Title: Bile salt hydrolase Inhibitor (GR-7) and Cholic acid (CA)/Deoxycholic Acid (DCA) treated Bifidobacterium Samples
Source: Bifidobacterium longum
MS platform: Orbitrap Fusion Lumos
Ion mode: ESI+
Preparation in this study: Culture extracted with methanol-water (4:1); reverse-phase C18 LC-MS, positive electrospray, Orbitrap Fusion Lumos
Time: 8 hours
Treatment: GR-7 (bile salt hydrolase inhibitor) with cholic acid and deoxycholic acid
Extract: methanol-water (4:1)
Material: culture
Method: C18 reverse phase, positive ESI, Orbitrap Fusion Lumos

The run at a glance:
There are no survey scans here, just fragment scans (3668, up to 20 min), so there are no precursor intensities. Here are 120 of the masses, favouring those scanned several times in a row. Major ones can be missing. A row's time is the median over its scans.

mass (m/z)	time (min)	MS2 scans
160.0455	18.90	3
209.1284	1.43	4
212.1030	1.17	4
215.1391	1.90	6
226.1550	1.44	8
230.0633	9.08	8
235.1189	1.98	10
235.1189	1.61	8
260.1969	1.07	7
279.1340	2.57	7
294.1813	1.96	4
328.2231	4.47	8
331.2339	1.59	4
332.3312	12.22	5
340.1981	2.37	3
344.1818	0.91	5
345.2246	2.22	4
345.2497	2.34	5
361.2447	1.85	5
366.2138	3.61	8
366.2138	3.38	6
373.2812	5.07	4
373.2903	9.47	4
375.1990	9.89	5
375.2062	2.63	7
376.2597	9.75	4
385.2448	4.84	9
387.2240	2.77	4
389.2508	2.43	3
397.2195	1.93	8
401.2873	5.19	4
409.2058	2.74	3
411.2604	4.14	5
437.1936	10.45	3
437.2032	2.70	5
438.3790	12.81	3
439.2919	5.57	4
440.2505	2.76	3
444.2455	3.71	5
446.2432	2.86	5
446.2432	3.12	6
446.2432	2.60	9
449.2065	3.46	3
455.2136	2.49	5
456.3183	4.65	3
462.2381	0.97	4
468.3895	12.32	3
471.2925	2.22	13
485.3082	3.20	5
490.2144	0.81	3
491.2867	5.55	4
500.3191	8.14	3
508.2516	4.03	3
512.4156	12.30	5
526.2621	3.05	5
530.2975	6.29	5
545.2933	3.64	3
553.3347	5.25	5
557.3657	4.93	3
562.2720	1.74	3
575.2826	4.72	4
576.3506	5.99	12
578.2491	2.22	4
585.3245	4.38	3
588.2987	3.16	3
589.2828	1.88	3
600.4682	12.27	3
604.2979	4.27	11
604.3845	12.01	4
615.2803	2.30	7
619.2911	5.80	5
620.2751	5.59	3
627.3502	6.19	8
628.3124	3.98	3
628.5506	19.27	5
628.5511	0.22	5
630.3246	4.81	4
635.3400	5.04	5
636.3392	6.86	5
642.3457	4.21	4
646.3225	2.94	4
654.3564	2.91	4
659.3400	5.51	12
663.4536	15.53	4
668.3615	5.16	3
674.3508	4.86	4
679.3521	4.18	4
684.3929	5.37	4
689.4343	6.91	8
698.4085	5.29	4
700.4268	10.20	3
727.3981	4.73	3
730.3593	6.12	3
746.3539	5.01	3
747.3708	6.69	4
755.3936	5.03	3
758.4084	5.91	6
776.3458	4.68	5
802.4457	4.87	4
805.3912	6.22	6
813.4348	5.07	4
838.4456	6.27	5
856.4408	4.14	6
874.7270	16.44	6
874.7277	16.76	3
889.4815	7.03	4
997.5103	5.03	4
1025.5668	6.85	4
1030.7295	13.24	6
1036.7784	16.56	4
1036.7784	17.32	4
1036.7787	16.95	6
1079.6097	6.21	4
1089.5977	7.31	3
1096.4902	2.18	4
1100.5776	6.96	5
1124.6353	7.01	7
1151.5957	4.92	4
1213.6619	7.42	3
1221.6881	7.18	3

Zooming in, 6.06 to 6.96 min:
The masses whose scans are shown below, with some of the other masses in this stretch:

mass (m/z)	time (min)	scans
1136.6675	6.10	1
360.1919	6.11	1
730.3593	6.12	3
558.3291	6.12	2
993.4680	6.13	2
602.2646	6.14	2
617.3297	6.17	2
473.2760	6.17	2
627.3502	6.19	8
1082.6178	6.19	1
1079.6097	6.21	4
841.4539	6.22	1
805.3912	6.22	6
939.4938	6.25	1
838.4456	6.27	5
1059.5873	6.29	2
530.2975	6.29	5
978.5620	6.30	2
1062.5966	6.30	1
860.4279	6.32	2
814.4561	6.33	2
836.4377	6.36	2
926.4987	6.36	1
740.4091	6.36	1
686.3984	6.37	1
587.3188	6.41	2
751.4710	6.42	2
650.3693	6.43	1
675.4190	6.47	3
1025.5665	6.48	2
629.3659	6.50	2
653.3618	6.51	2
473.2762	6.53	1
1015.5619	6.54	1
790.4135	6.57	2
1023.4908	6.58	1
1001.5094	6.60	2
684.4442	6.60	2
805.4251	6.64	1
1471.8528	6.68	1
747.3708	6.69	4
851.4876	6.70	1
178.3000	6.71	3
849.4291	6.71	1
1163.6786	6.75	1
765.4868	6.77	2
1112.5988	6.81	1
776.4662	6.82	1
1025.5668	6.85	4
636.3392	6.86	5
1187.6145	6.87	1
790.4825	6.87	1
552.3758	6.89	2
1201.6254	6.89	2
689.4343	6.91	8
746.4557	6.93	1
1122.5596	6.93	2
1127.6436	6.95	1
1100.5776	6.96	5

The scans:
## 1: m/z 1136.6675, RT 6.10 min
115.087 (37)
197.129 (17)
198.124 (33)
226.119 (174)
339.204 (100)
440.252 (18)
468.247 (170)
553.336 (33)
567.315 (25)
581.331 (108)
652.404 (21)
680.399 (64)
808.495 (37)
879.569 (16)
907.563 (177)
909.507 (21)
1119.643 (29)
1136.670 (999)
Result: Low-mass fragments fit 115.087 C5H11N2O+.

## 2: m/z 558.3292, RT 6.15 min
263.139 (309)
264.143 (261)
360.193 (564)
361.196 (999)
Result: Likely CC(C)C(N)C(=O)NC(C(=O)N1CCCC1C(=O)N1CCCC1C(=O)NC(Cc1ccccc1)C(=O)O)C(C)C or a close isomer (C29H43N5O6, [M+H]+). Estimated probability 0.77. Likely class: Polypeptides.
Assigned peaks:
263.139 = C14H19N2O3+
361.196 = C14H27N5O6+•

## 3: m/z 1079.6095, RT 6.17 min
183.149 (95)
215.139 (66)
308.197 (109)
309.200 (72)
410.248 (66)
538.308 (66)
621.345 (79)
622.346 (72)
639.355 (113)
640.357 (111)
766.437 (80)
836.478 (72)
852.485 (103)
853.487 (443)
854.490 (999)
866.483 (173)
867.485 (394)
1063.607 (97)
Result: Ion formula probably C49H83N12O15+. Estimated probability 0.67.
Assigned peaks:
183.149 = C10H19N2O+
215.139 = C10H19N2O3+
308.197 = C16H26N3O3+
866.483 = C36H68N9O15+

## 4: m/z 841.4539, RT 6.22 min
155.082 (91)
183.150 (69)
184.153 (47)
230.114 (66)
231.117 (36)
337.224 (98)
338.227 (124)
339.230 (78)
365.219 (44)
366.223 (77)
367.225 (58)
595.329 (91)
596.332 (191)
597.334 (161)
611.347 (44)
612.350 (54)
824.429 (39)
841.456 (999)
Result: Low-mass fragments fit 155.082 C7H11N2O2+.

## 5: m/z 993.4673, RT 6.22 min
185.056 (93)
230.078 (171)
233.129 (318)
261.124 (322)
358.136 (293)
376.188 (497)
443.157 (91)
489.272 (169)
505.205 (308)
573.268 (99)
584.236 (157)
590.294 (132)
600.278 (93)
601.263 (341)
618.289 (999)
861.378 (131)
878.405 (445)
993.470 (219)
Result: Ion C47H65N10O14+, likely [M+H]+ of C47H64N10O14; structure open. Estimated probability 0.74.
Assigned peaks:
233.129 = C13H17N2O2+
261.124 = C14H17N2O3+
590.294 = C27H40N7O8+
993.470 = C47H65N10O14+ precursor

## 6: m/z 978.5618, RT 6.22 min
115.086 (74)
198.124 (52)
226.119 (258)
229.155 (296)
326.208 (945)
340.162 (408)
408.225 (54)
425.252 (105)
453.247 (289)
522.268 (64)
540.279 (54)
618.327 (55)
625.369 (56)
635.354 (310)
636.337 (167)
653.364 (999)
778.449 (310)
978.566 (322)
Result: Ion C45H76N11O13+, likely [M+H]+ of C45H75N11O13; structure open. Estimated probability 0.78.
Assigned peaks:
115.086 = C5H11N2O+
198.124 = C9H16N3O2+
226.119 = C10H16N3O3+
229.155 = C11H21N2O3+
340.162 = C15H18N9O+
408.225 = C20H26N9O+
618.327 = C33H48NO10+
978.566 = C45H76N11O13+ precursor

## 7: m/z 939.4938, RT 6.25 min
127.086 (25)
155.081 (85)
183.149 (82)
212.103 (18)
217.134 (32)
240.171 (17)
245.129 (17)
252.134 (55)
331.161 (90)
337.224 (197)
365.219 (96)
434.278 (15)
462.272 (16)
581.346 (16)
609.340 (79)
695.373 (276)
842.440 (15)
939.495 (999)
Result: Ion C45H67N10O12+, likely [M+H]+ of C45H66N10O12; structure open. Estimated probability 0.89.
Assigned peaks:
127.086 = C6H11N2O+
155.081 = C7H11N2O2+
183.149 = C10H19N2O+
212.103 = C9H14N3O3+
217.134 = C13H17N2O+
245.129 = C14H17N2O2+
252.134 = C12H18N3O3+
337.224 = C17H29N4O3+
462.272 = C24H32N9O+
842.440 = C40H60N9O11+ (loss of C5H7NO)
939.495 = C45H67N10O12+ precursor

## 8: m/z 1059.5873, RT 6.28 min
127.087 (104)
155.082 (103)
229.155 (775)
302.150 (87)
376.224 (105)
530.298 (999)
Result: Composition C54H79N10O12+; not identified further. Estimated probability 0.96. Likely class: Polypeptides.
Assigned peaks:
127.087 = C6H11N2O+
155.082 = C7H11N2O2+
229.155 = C11H21N2O3+
302.150 = C16H20N3O3+

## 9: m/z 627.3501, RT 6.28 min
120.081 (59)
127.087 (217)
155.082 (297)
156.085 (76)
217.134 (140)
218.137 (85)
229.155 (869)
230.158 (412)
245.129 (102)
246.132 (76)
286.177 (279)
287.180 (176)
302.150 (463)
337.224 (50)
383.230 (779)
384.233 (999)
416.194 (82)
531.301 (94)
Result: Tentatively Isoleucine, L-prolyl-phenylalanyl-prolylglycyl-prolyl-, CCC(C)C(NC(=O)C1CCCN1C(=O)CNC(=O)C1CCCN1C(=O)C(Cc1ccccc1)NC(=O)C1CCCN1)C(=O)O or a related isomer (C32H46N6O7, [M+H]+). Estimated probability 0.65. Likely class: Polypeptides.
Assigned peaks:
120.081 = C8H10N+
127.087 = C6H11N2O+
155.082 = C7H11N2O2+
217.134 = C13H17N2O+
229.155 = C11H21N2O3+
245.129 = C14H17N2O2+
286.177 = C13H24N3O4+
287.180 = C22H23+
302.150 = C16H20N3O3+
337.224 = C17H29N4O3+
383.230 = C18H31N4O5+
384.233 = C27H30NO+

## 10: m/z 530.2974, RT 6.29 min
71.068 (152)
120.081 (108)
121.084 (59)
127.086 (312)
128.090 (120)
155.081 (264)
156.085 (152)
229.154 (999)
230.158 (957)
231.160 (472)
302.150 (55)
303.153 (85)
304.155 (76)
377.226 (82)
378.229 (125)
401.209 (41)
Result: Tentatively CCC(C)C(NC(=O)C1CCCN1C(=O)C(Cc1ccccc1)NC(=O)C1CCCN1C(=O)CN)C(=O)O or a related isomer (C27H39N5O6, [M+H]+). Estimated probability 0.52. Likely class: Polypeptides.
Assigned peaks:
120.081 = C8H10N+
127.086 = C6H11N2O+
155.081 = C7H11N2O2+
229.154 = C11H21N2O3+
302.150 = C16H20N3O3+
378.229 = C22H28N5O+
Structure candidates for C27H39N5O6 [M+H]+, most likely first:
CCC(C)C(NC(=O)C1CCCN1C(=O)C(Cc1ccccc1)NC(=O)C1CCCN1C(=O)CN)C(=O)O, p=0.30
CC(C)CC(NC(=O)C1CCCN1C(=O)C(Cc1ccccc1)NC(=O)C1CCCN1C(=O)CN)C(=O)O, p=0.11
other, p=0.59

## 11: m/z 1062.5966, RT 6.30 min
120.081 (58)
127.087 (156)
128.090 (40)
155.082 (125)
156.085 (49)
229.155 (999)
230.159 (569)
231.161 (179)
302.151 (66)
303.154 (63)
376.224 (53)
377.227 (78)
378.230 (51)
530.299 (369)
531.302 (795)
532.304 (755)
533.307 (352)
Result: Low-mass fragments fit 155.082 C7H11N2O2+, 127.087 C6H11N2O+, 120.081 C8H10N+.

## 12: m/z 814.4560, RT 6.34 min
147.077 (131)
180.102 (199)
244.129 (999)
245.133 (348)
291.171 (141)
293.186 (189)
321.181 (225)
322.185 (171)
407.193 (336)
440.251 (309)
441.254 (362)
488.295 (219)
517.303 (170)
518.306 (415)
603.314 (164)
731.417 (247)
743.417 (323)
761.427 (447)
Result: Ion C37H64N7O13+, likely [M+H]+ of C37H63N7O13; structure open. This scan alone may not settle the call. Estimated probability 0.73.
Assigned peaks:
147.077 = C5H11N2O3+
180.102 = C10H14NO2+
291.171 = C16H23N2O3+
293.186 = C16H25N2O3+
440.251 = C20H34N5O6+
488.295 = C23H42N3O8+
518.306 = C24H44N3O9+
603.314 = C31H45N3O9+•
731.417 = C33H59N6O12+ (loss of C4H5NO)
743.417 = C34H59N6O12+ (loss of C3H5NO)
761.427 = C34H61N6O13+ (loss of C3H3N)

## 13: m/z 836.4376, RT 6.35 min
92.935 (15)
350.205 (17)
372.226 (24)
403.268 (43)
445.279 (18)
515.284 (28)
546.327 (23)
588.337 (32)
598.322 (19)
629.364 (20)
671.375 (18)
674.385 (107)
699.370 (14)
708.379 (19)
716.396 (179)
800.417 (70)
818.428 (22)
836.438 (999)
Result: Appears at about the same time as scan 12, and together they fit one molecule, C37H63N7O13, as [M+H]+ there and [M+Na]+ here. So this ion is probably C37H63N7NaO13+.
Assigned peaks:
372.226 = C19H31N3NaO3+
818.428 = C37H61N7NaO12+ (loss of H2O)
836.438 = C37H63N7NaO13+ precursor

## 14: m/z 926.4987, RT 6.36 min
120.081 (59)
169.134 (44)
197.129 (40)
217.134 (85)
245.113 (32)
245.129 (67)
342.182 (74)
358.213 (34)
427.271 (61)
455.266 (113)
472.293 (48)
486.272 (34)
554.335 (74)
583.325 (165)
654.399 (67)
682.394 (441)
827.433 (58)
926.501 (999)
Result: Tentatively CCC(C)C(NC(=O)C(Cc1ccccc1)NC(=O)C1CCCN1C(=O)C1CCCN1C(=O)C(N)C(C)C)C(=O)NC(CCC(N)=O)C(=O)N1CCCC1C(=O)NC(CCC(=O)O)C(=O)O or a related isomer (C45H67N9O12, [M+H]+). Estimated probability 0.50.
Assigned peaks:
120.081 = C8H10N+
169.134 = C9H17N2O+
197.129 = C10H17N2O2+
217.134 = C13H17N2O+
245.129 = C14H17N2O2+
472.293 = C26H34N9+
554.335 = C31H40N9O+
583.325 = C34H47O8+
926.501 = C45H68N9O12+ precursor

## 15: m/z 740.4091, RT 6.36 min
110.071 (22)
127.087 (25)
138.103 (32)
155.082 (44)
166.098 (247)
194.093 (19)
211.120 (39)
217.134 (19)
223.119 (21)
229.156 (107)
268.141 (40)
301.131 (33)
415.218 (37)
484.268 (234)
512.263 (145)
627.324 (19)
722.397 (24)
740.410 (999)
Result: Low-mass fragments fit 110.071 C5H8N3+.

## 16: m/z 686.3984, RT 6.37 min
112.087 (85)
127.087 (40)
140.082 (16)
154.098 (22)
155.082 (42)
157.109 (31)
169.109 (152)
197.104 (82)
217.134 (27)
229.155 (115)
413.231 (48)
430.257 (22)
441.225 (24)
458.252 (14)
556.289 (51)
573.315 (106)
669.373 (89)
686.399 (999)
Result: Tentatively CCC(C)C(NC(=O)C1CCCN1C(=O)C(Cc1ccccc1)NC(=O)C1CCCN1C(=O)CNC(=O)C(N)CCCNC(=N)N)C(=O)O or a related isomer (C33H51N9O7, [M+H]+). Estimated probability 0.60. Likely class: Polypeptides.
Assigned peaks:
112.087 = C5H10N3+
127.087 = C6H11N2O+
140.082 = C6H10N3O+
154.098 = C7H12N3O+
155.082 = C7H11N2O2+
157.109 = C6H13N4O+
169.109 = C7H13N4O+
197.104 = C8H13N4O2+
217.134 = C13H17N2O+
229.155 = C11H21N2O3+
413.231 = C23H31N3O4+•
430.257 = C23H34N4O4+•
669.373 = C33H49N8O7+ (loss of NH3)
686.399 = C33H52N9O7+ precursor

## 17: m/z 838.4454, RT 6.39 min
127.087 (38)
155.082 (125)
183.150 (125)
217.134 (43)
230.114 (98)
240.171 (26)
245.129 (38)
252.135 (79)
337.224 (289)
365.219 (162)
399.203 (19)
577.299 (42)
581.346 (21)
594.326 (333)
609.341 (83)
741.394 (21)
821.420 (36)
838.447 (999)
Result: Tentatively CCC(C)C(NC(=O)C1CCCN1C(=O)CNC(=O)C1CCCN1C(=O)C(Cc1ccccc1)NC(=O)C1CCCN1)C(=O)N1CCCC1C(=O)NC(CC(N)=O)C(=O)O or a related isomer (C41H59N9O10, [M+H]+). Estimated probability 0.51. Likely class: Peptidomimetics.
Assigned peaks:
127.087 = C6H11N2O+
155.082 = C7H11N2O2+
183.150 = C10H19N2O+
217.134 = C13H17N2O+
240.171 = C12H22N3O2+
245.129 = C14H17N2O2+
252.135 = C12H18N3O3+
337.224 = C17H29N4O3+
365.219 = C19H25N8+
577.299 = C31H45O10+
821.420 = C41H57N8O10+ (loss of NH3)
838.447 = C41H60N9O10+ precursor
Structure candidates for C41H59N9O10 [M+H]+, most likely first:
CCC(C)C(NC(=O)C1CCCN1C(=O)CNC(=O)C1CCCN1C(=O)C(Cc1ccccc1)NC(=O)C1CCCN1)C(=O)N1CCCC1C(=O)NC(CC(N)=O)C(=O)O, p=0.47
CC(C)CC(NC(=O)C1CCCN1C(=O)CNC(=O)C1CCCN1C(=O)C(Cc1ccccc1)NC(=O)C1CCCN1)C(=O)N1CCCC1C(=O)NC(CC(N)=O)C(=O)O (in silico), p=0.05
other, p=0.48

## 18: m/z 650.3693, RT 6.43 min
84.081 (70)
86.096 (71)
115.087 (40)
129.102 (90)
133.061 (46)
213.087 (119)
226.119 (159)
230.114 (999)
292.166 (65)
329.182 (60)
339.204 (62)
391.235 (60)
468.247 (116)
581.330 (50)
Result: Low-mass fragments fit 129.102 C6H13N2O+, 86.096 C5H12N+, 84.081 C5H10N+.

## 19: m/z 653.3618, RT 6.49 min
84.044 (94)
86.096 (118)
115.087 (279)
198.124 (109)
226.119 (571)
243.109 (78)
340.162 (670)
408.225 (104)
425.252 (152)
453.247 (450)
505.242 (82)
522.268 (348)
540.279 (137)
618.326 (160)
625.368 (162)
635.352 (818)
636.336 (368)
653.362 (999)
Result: Ion C29H49N8O9+, likely [M+H]+ of C29H48N8O9; structure open. Estimated probability 1.00. Likely class: Carboxylic acids and derivatives.
Assigned peaks:
84.044 = C4H6NO+
86.096 = C5H12N+
115.087 = C5H11N2O+
198.124 = C9H16N3O2+
226.119 = C10H16N3O3+
340.162 = C16H24N2O6+•
425.252 = C21H35N3O6+•
618.326 = C29H44N7O8+ (loss of H2O + NH3)
625.368 = C28H49N8O8+ (loss of CO)
635.352 = C29H47N8O8+ (loss of H2O)
636.336 = C29H46N7O9+ (loss of NH3)
653.362 = C29H49N8O9+ precursor

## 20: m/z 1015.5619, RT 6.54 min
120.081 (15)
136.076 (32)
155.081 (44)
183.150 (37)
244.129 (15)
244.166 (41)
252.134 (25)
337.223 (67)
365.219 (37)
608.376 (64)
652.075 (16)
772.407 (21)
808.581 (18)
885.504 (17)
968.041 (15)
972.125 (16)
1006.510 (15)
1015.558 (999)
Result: Low-mass fragments fit 155.081 C7H11N2O2+, 136.076 C8H10NO+, 120.081 C8H10N+.

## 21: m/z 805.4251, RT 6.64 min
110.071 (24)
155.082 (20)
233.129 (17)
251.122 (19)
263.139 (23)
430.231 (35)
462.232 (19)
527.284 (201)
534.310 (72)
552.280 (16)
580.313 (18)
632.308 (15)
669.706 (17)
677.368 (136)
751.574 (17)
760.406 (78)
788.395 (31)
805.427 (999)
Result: Ion formula probably C36H62N8NaO9S+. Another ion of the same compound would help confirm this. Estimated probability 0.72.
Assigned peaks:
110.071 = C5H8N3+
155.082 = C7H11N2O2+
462.232 = C20H33N5NaO6+
805.427 = C36H62N8NaO9S+ precursor

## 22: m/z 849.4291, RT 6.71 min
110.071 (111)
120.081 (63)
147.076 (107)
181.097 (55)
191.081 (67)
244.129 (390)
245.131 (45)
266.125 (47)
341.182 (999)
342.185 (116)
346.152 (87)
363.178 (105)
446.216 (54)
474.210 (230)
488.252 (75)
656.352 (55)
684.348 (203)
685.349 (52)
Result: Low-mass fragments fit 147.076 C5H11N2O3+, 120.081 C8H10N+, 110.071 C5H8N3+.

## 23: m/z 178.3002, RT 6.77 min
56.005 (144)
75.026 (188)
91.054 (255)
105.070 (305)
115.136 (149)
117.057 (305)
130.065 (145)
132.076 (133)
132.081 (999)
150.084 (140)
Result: Not annotated.

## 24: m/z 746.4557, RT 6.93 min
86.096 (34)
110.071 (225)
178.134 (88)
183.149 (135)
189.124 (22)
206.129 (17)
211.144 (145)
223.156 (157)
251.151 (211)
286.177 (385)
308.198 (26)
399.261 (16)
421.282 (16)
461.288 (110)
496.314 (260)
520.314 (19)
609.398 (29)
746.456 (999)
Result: Ion formula probably C36H60N9O8+. Estimated probability 0.58.
Assigned peaks:
86.096 = C5H12N+
110.071 = C5H8N3+
178.134 = C10H16N3+
183.149 = C10H19N2O+
189.124 = C8H17N2O3+
206.129 = C11H16N3O+
211.144 = C11H19N2O2+
223.156 = C11H19N4O+
251.151 = C12H19N4O2+
609.398 = C30H53N6O7+
746.456 = C36H60N9O8+ precursor

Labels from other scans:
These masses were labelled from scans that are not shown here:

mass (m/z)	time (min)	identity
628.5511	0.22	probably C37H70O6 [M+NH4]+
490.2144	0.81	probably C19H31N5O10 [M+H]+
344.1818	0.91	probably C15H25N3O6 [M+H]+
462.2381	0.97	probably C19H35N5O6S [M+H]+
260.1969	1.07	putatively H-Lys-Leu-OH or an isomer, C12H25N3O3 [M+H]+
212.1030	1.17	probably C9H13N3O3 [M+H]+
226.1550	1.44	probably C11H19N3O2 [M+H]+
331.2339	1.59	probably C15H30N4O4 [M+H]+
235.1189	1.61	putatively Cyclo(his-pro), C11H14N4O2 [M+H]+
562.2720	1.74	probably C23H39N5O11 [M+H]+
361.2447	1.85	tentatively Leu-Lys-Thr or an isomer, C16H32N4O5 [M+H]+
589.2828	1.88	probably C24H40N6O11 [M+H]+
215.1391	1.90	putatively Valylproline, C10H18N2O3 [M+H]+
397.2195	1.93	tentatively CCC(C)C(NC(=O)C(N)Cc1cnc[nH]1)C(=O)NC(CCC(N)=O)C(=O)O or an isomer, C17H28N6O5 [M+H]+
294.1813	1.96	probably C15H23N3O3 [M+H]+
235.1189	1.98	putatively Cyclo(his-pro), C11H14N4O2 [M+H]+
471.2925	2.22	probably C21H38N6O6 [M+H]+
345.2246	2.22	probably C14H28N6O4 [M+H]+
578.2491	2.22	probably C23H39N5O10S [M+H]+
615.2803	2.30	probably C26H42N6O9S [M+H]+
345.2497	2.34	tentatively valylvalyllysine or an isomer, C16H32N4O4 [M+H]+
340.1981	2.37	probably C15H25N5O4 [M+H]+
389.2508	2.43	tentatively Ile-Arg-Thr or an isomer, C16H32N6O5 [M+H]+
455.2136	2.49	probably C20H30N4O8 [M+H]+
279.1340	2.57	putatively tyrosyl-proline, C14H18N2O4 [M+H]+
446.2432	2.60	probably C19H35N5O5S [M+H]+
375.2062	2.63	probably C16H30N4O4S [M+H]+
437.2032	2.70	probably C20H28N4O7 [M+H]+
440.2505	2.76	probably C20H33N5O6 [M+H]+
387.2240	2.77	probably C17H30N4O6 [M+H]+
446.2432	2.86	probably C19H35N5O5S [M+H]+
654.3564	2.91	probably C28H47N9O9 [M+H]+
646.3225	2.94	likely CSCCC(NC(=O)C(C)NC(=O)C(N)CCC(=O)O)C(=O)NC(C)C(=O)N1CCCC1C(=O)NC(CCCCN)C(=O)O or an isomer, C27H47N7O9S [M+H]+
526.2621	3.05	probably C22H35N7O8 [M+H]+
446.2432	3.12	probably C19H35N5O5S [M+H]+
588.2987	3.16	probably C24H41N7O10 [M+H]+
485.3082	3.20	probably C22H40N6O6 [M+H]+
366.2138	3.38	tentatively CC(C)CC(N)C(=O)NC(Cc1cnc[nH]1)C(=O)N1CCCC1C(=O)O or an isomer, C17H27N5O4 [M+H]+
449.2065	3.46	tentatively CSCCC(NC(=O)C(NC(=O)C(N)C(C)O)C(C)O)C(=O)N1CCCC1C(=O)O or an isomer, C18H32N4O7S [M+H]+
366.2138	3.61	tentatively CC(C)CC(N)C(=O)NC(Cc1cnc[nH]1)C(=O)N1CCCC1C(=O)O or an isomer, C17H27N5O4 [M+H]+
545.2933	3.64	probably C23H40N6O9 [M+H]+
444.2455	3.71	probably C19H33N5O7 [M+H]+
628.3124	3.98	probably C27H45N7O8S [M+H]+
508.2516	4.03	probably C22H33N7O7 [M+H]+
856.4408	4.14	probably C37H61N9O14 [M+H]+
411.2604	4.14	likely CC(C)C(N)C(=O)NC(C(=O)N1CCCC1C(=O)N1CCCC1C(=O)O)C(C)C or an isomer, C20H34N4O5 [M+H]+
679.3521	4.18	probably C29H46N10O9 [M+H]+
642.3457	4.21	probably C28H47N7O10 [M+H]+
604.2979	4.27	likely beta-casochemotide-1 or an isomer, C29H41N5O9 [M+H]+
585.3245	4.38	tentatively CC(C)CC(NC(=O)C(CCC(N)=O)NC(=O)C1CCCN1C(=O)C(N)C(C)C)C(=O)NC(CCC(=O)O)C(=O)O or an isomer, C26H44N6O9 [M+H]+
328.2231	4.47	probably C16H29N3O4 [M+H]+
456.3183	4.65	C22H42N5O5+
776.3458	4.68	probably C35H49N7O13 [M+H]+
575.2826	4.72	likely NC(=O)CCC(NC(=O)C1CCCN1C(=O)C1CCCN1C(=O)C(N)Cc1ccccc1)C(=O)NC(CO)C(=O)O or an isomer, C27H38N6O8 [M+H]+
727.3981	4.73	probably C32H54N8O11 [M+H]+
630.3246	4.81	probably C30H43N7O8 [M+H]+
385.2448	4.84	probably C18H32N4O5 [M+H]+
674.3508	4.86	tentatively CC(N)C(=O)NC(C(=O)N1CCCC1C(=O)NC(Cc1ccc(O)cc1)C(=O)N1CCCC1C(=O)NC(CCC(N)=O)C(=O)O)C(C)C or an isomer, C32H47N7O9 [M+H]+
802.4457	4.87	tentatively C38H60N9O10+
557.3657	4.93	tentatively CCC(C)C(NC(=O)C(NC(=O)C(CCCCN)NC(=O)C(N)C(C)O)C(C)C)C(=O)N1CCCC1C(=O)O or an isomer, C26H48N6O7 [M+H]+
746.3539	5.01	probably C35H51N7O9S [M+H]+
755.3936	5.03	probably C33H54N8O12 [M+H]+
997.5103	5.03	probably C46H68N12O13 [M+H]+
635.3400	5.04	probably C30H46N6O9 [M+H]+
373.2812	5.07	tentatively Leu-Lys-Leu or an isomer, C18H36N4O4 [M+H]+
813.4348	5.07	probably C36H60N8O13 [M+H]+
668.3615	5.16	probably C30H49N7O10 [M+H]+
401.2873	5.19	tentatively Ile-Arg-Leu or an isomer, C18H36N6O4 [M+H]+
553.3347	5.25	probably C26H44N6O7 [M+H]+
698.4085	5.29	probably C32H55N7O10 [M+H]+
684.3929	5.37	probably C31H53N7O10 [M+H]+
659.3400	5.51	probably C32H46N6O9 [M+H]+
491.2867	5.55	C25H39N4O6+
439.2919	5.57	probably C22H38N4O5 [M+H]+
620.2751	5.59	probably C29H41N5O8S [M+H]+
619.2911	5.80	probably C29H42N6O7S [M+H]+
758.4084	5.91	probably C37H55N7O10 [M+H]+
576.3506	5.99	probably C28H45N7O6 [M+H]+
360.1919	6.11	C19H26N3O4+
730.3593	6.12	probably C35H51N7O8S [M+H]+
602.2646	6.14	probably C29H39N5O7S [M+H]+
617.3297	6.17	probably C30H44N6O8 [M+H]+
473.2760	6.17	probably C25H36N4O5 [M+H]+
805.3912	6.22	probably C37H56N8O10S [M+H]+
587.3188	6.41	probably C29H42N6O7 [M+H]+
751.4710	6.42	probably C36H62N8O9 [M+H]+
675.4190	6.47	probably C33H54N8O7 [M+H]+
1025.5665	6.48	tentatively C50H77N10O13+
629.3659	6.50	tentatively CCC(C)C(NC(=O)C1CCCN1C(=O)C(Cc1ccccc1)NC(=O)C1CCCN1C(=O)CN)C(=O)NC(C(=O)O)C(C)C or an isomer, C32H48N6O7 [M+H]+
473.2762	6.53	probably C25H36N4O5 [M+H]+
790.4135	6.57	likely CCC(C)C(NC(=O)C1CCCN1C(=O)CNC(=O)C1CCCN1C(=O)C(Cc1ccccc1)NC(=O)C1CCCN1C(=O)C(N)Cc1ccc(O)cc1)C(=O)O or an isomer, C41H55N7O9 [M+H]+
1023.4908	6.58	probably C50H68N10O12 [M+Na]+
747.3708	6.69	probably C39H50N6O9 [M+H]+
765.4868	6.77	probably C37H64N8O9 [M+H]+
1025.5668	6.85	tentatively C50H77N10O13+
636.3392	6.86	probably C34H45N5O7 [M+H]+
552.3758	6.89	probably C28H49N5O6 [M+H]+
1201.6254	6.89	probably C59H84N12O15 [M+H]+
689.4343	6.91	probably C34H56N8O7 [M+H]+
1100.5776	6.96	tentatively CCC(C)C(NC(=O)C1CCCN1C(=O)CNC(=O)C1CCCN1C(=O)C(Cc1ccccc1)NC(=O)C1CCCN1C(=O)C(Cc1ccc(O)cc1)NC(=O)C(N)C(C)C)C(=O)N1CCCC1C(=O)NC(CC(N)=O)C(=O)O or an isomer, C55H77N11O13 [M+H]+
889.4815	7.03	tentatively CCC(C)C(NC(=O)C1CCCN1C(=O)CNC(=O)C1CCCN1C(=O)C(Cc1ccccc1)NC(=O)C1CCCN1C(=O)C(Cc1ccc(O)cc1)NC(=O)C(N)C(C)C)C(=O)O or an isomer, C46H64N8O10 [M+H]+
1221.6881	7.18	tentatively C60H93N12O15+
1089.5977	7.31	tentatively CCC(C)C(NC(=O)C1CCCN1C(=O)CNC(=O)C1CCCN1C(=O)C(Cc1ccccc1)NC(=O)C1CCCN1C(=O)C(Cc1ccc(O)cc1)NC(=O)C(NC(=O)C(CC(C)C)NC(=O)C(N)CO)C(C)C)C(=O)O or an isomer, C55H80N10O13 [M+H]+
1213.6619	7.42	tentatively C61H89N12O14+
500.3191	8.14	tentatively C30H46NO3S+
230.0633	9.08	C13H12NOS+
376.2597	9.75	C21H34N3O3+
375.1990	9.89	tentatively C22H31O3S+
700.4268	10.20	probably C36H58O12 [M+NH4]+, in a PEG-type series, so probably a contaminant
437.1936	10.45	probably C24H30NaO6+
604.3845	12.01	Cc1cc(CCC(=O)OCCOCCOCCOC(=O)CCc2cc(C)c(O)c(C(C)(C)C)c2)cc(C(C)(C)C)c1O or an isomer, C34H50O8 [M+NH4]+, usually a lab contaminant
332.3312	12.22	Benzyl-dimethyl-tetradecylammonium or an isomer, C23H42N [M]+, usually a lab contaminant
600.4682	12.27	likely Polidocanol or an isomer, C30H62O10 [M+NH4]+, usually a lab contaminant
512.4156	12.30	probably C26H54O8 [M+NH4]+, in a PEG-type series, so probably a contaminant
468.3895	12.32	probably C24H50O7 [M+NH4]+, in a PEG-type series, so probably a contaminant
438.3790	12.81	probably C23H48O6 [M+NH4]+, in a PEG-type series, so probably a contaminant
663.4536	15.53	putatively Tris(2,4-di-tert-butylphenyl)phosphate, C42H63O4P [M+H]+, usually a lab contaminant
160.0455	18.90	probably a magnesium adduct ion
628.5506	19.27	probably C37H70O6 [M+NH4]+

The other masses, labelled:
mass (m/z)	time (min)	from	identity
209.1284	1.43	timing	probably [M+H-NH3]+ of the molecule that gives 226.1550 (C11H19N3O2)
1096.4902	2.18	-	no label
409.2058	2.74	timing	probably [M+Na]+ of the molecule that gives 387.2240 (C17H30N4O6)
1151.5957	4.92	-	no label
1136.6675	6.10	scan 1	no label
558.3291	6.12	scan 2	likely CC(C)C(N)C(=O)NC(C(=O)N1CCCC1C(=O)N1CCCC1C(=O)NC(Cc1ccccc1)C(=O)O)C(C)C or an isomer, C29H43N5O6 [M+H]+
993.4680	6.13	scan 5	probably C47H64N10O14 [M+H]+
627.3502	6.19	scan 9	tentatively Isoleucine, L-prolyl-phenylalanyl-prolylglycyl-prolyl- or an isomer, C32H46N6O7 [M+H]+
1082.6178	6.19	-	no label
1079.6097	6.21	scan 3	tentatively C49H83N12O15+
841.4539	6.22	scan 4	no label
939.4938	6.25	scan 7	probably C45H66N10O12 [M+H]+
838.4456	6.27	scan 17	tentatively CCC(C)C(NC(=O)C1CCCN1C(=O)CNC(=O)C1CCCN1C(=O)C(Cc1ccccc1)NC(=O)C1CCCN1)C(=O)N1CCCC1C(=O)NC(CC(N)=O)C(=O)O or an isomer, C41H59N9O10 [M+H]+
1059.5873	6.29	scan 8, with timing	probably [2M+H]+ of the molecule that gives 530.2975 (C27H39N5O6)
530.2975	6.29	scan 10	tentatively CCC(C)C(NC(=O)C1CCCN1C(=O)C(Cc1ccccc1)NC(=O)C1CCCN1C(=O)CN)C(=O)O or an isomer, C27H39N5O6 [M+H]+
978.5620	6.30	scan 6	probably C45H75N11O13 [M+H]+
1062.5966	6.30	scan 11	no label
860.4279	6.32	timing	probably [M+Na]+ of the molecule that gives 838.4456 (C41H59N9O10)
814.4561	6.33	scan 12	probably C37H63N7O13 [M+H]+
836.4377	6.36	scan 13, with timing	probably [M+Na]+ of the molecule that gives 814.4561 (C37H63N7O13)
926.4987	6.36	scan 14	tentatively CCC(C)C(NC(=O)C(Cc1ccccc1)NC(=O)C1CCCN1C(=O)C1CCCN1C(=O)C(N)C(C)C)C(=O)NC(CCC(N)=O)C(=O)N1CCCC1C(=O)NC(CCC(=O)O)C(=O)O or an isomer, C45H67N9O12 [M+H]+
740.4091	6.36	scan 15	no label
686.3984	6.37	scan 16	tentatively CCC(C)C(NC(=O)C1CCCN1C(=O)C(Cc1ccccc1)NC(=O)C1CCCN1C(=O)CNC(=O)C(N)CCCNC(=N)N)C(=O)O or an isomer, C33H51N9O7 [M+H]+
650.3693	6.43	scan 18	no label
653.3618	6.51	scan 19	probably C29H48N8O9 [M+H]+
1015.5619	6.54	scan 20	no label
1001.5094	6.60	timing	probably [M+H]+ of the molecule that gives 1023.4908 (C50H68N10O12)
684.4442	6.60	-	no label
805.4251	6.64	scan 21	tentatively C36H62N8NaO9S+
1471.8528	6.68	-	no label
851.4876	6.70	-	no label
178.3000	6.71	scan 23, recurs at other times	no label (perhaps background, or a peak's tail)
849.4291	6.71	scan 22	no label
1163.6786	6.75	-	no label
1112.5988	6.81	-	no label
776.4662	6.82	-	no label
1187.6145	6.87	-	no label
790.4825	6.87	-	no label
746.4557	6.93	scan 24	tentatively C36H60N9O8+
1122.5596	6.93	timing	probably [M+Na]+ of the molecule that gives 1100.5776 (C55H77N11O13)
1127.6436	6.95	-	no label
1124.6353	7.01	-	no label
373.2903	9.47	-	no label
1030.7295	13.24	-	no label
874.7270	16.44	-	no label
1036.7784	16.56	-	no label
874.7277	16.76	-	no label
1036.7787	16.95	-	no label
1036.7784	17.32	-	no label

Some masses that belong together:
- At 1.44 min, 2 masses probably come from one molecule, C11H19N3O2: 226.1550 [M+H]+ and 209.1284 [M+H-NH3]+.
- At 2.77 min, 2 masses probably come from one molecule, C17H30N4O6: 387.2240 [M+H]+ and 409.2058 [M+Na]+.
- At 6.27 min, 2 masses probably come from one molecule, tentatively CCC(C)C(NC(=O)C1CCCN1C(=O)CNC(=O)C1CCCN1C(=O)C(Cc1ccccc1)NC(=O)C1CCCN1)C(=O)N1CCCC1C(=O)NC(CC(N)=O)C(=O)O or an isomer (C41H59N9O10): 838.4456 [M+H]+ and 860.4279 [M+Na]+.
- At 6.29 min, 2 masses probably come from one molecule, tentatively CCC(C)C(NC(=O)C1CCCN1C(=O)C(Cc1ccccc1)NC(=O)C1CCCN1C(=O)CN)C(=O)O or an isomer (C27H39N5O6): 530.2975 [M+H]+ and 1059.5873 [2M+H]+.
- At 6.33 min, 2 masses probably come from one molecule, C37H63N7O13: 814.4561 [M+H]+ and 836.4377 [M+Na]+.
- At 6.58 min, 2 masses probably come from one molecule, C50H68N10O12: 1023.4908 [M+Na]+ and 1001.5094 [M+H]+.
- At 6.96 min, 2 masses probably come from one molecule, tentatively CCC(C)C(NC(=O)C1CCCN1C(=O)CNC(=O)C1CCCN1C(=O)C(Cc1ccccc1)NC(=O)C1CCCN1C(=O)C(Cc1ccc(O)cc1)NC(=O)C(N)C(C)C)C(=O)N1CCCC1C(=O)NC(CC(N)=O)C(=O)O or an isomer (C55H77N11O13): 1100.5776 [M+H]+ and 1122.5596 [M+Na]+.